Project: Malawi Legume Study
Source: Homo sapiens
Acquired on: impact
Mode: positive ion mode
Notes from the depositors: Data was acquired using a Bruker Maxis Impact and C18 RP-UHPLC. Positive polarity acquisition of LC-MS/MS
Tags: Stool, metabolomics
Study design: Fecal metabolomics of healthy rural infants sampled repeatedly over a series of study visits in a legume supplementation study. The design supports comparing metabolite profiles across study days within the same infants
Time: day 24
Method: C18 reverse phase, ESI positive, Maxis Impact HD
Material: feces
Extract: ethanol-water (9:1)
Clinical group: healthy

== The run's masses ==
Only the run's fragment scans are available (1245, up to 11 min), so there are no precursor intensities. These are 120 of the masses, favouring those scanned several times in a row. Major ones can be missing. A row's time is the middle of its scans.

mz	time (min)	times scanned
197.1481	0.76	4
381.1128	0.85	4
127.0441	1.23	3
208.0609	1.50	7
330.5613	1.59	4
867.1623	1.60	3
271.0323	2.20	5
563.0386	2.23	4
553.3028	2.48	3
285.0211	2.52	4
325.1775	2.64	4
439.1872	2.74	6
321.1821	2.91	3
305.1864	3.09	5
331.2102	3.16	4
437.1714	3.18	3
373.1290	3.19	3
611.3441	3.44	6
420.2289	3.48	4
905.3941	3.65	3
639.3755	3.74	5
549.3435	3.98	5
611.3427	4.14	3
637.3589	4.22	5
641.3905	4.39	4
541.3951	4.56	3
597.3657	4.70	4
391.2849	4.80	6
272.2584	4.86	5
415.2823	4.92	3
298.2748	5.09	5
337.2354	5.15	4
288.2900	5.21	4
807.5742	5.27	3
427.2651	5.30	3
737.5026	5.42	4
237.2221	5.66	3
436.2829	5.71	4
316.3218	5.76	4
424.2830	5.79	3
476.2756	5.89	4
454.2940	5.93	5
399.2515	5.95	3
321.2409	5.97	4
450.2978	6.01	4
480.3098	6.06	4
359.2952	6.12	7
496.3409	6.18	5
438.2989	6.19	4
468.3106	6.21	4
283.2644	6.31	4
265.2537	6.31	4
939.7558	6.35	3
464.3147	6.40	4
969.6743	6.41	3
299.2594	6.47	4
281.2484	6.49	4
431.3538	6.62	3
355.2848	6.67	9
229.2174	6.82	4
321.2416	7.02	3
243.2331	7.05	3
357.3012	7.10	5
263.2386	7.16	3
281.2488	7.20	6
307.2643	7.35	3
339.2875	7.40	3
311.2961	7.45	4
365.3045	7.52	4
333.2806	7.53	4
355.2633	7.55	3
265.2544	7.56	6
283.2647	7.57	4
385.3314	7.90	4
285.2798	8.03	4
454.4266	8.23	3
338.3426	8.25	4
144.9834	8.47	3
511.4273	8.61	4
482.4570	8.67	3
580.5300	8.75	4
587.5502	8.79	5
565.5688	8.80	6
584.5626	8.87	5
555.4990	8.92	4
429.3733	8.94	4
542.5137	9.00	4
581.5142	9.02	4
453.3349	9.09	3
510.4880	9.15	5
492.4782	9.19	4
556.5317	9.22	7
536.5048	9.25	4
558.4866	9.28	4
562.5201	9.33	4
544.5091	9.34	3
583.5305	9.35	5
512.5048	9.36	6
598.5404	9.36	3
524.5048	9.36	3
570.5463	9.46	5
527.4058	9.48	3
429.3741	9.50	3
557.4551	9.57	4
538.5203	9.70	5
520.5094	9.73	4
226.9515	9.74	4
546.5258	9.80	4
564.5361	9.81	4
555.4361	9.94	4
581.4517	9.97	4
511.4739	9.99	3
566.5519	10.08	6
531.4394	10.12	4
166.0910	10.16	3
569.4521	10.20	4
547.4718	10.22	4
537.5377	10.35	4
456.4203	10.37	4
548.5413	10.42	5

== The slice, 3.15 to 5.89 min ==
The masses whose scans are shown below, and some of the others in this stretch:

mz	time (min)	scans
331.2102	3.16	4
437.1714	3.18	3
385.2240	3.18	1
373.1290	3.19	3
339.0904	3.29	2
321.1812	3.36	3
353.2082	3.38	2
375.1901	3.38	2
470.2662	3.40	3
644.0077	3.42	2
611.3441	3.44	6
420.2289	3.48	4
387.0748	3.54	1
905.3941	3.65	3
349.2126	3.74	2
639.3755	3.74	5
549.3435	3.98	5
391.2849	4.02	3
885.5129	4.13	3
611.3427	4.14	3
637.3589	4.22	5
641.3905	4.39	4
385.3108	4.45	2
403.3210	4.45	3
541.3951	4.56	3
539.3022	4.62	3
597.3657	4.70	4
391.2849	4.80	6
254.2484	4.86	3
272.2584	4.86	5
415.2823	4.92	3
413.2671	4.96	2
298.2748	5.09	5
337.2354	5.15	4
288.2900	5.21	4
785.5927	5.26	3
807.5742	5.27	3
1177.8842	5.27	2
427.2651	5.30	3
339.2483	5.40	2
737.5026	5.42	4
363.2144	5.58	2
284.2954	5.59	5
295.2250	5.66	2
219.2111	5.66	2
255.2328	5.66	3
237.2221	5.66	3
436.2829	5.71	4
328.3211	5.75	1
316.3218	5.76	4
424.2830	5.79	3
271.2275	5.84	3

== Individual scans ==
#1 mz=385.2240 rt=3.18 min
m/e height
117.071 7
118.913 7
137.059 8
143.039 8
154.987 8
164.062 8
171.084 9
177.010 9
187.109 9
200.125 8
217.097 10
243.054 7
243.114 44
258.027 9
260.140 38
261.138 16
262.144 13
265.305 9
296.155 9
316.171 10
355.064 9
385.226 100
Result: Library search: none. Tentative formulas, best first: C21H29N4O3+ 0.18. Small ions: 117.071 C9H9+.

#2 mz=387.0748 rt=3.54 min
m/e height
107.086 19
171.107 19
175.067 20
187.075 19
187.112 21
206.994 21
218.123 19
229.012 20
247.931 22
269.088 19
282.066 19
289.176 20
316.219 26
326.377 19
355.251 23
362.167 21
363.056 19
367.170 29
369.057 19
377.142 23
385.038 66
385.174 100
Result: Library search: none. Formula: undetermined. Small ions: 107.086 C8H11+.

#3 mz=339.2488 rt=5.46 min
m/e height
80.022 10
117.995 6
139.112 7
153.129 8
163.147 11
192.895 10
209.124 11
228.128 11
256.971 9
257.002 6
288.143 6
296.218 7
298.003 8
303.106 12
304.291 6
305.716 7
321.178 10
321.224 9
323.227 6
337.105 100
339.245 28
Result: Ion formula probably C18H36NaO4+. This scan alone may not settle the call. Much of the strong signal is not assigned to this ion.

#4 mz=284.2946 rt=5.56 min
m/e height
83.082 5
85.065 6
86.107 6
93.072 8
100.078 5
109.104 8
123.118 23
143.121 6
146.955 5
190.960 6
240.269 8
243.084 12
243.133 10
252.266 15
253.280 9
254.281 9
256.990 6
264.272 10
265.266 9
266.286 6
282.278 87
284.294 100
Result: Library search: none. Tentative formulas, best first: C18H38NO+ 0.79. Top candidate: [M+H]+ of C18H37NO. If C18H38NO+: assigned product ions: 266.286 C18H36N+, 240.269 C16H34N+, 123.118 C9H15+, 85.065 C5H9O+.

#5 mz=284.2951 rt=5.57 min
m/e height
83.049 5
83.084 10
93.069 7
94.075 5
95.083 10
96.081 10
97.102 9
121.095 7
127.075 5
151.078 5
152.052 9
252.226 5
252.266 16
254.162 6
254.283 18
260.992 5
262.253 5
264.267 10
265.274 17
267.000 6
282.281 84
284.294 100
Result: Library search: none. Tentative formulas, best first: C18H38NO+ 0.17. Small ions: 97.102 C7H13+.

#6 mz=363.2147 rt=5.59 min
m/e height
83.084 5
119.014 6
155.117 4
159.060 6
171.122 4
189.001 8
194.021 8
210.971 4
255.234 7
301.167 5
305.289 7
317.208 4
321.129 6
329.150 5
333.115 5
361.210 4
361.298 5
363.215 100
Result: Composition C19H32NaO5+; not identified further. Another ion of the same compound would help confirm this.

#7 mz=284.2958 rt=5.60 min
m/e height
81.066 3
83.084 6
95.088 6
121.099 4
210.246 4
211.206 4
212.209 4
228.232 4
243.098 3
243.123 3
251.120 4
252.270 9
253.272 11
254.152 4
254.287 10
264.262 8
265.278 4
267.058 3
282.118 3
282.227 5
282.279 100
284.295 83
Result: Ion formula probably C18H38NO+.

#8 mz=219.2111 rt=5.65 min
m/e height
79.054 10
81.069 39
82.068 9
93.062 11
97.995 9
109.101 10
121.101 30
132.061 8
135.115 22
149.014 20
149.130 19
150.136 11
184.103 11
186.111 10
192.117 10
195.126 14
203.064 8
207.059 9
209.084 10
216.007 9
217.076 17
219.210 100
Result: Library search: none. Formula: undetermined. Small ions: 121.101 C9H13+, 79.054 C6H7+.

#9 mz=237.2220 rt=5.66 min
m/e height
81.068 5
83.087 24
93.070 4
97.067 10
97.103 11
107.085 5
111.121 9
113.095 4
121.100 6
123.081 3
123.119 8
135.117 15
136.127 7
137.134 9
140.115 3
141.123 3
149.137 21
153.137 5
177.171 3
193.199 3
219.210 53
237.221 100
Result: Composition C16H29O+; not identified further.

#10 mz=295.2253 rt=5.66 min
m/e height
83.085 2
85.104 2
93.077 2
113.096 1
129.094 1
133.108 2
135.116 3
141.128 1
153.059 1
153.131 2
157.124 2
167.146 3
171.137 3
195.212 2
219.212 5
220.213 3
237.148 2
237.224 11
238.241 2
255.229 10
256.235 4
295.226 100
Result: Ion formula probably C18H31O3+. This scan alone may not settle the call.

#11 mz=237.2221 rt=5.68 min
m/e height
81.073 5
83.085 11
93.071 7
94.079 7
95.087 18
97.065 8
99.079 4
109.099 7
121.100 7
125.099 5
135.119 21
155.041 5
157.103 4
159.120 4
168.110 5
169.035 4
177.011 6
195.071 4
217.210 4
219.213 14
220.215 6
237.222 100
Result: Composition C16H29O+; not identified further.

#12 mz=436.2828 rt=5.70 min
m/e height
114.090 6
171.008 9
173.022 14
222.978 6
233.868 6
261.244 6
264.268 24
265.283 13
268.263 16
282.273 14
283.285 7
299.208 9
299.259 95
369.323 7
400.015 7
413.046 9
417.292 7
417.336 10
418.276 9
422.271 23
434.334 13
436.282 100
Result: Ion formula probably C21H43NO6P+. Estimated probability 0.53.
Assigned peaks:
- 173.022 C3H10O6P+
- 261.244 C15H33O3+ loss of C6H10NO3P
- 268.263 C17H34NO+ loss of C4H9O5P
- 299.259 C18H35O3+ loss of C3H8NO3P
- 436.282 C21H43NO6P+ (precursor)

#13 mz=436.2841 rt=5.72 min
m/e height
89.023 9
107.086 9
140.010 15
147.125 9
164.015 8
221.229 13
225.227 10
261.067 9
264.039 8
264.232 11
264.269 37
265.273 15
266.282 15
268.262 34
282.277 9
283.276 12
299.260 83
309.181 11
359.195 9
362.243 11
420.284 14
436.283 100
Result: Ion formula probably C21H43NO6P+. This scan alone may not settle the call.

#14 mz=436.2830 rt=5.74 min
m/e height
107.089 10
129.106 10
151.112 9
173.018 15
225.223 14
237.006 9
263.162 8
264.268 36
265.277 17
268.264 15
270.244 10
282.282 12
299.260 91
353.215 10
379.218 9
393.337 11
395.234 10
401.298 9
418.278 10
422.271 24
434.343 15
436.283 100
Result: Ion formula probably C21H43NO6P+. This scan alone may not settle the call. Estimated probability 0.66.
Assigned peaks:
- 151.112 C10H15O+
- 225.223 C15H29O+
- 264.268 C18H34N+ loss of C3H9O6P
- 268.264 C17H34NO+ loss of C4H9O5P
- 270.244 C16H32NO2+ loss of C5H11O4P
- 299.260 C18H35O3+ loss of C3H8NO3P
- 353.215 C19H32NO3P+•
- 436.283 C21H43NO6P+ (precursor)

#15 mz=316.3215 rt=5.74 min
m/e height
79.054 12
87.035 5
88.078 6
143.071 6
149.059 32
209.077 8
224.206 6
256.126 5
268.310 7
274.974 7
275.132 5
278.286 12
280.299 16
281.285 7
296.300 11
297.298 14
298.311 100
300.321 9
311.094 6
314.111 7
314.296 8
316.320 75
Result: Ion C19H42NO2+, likely [M+H]+ of C19H41NO2; structure open. Estimated probability 0.72.
Assigned peaks:
- 79.054 C6H7+
- 281.285 C19H37O+ loss of H2O + NH3
- 298.311 C19H40NO+ loss of H2O
- 316.320 C19H42NO2+ (precursor)

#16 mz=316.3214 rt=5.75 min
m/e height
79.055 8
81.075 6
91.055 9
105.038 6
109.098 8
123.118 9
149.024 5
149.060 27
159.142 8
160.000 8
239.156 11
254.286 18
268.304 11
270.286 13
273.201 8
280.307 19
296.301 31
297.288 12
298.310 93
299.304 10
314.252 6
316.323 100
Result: Ion C19H42NO2+, likely [M+H]+ of C19H41NO2; structure open.

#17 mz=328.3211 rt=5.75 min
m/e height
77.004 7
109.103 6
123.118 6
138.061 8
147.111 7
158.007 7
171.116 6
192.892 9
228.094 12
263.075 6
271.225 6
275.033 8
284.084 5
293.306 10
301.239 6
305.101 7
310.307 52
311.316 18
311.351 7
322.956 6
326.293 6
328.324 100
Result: Ion formula probably C20H42NO2+.

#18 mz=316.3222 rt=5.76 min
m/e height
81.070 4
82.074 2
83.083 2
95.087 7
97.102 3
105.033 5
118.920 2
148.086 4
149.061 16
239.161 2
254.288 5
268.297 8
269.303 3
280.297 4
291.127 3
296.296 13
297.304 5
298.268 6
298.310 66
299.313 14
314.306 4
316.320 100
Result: Ion formula probably C19H42NO2+. Estimated probability 0.55.
Assigned peaks:
- 81.070 C6H9+
- 97.102 C7H13+
- 298.310 C19H40NO+ loss of H2O
- 316.320 C19H42NO2+ (precursor)

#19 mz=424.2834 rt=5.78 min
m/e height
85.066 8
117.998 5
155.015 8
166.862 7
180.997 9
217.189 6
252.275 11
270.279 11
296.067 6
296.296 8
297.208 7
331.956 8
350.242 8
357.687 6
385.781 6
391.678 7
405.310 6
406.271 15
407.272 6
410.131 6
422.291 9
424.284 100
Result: Ion formula probably C20H43NO6P+. This scan alone may not settle the call.

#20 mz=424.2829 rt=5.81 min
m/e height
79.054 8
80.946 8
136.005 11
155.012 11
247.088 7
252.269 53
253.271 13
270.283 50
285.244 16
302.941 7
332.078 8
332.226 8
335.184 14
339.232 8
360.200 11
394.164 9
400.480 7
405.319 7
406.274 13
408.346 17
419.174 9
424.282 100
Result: Ion formula probably C20H43NO6P+. This scan alone may not settle the call.

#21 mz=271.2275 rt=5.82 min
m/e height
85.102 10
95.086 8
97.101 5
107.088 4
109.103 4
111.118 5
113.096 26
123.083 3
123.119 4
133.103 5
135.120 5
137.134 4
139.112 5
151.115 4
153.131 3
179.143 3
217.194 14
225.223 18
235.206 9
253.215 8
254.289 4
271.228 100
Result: Composition C16H31O3+; not identified further. This scan alone may not settle the call.

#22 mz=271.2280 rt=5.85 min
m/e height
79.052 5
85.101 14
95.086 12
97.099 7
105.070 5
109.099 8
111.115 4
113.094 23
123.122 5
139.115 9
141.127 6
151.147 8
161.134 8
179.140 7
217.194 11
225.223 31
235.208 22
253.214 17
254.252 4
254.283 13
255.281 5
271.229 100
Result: Composition C16H31O3+; not identified further. This scan alone may not settle the call.

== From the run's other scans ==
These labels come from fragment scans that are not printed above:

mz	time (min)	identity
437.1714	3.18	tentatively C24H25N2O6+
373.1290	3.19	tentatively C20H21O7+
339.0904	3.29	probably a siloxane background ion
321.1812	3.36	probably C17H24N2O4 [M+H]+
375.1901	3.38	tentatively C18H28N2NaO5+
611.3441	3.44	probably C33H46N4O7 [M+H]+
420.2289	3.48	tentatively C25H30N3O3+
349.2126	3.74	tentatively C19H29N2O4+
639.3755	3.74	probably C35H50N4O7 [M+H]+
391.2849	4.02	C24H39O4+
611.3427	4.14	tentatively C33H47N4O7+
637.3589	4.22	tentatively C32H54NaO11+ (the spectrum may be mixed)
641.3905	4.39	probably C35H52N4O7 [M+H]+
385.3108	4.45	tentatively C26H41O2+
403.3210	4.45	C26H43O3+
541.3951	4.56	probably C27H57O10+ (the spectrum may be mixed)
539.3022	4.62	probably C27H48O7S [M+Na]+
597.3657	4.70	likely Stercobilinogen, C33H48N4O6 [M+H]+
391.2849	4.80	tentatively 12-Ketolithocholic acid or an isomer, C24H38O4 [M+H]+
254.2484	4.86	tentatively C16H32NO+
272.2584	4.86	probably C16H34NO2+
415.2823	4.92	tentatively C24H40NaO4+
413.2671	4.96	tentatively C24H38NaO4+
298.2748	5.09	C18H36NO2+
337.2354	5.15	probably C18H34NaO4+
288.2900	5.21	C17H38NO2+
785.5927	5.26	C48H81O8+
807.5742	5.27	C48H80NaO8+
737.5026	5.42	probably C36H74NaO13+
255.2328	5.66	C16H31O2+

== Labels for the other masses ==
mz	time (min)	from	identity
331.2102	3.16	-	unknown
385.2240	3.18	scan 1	unknown
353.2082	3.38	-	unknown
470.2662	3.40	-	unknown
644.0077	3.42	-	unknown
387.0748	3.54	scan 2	unknown
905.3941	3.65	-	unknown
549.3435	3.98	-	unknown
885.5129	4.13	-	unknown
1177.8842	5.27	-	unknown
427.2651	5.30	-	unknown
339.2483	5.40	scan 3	tentatively C18H36NaO4+ (the spectrum may be mixed)
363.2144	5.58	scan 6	probably C19H32NaO5+
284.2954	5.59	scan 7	tentatively C18H38NO+
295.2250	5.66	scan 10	tentatively C18H31O3+
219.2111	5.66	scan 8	unknown
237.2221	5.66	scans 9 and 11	probably C16H29O+
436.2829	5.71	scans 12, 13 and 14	tentatively C21H43NO6P+
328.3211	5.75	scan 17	tentatively C20H42NO2+
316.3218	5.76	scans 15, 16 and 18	probably C19H41NO2 [M+H]+
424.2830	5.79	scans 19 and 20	tentatively C20H43NO6P+
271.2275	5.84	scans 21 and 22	probably C16H31O3+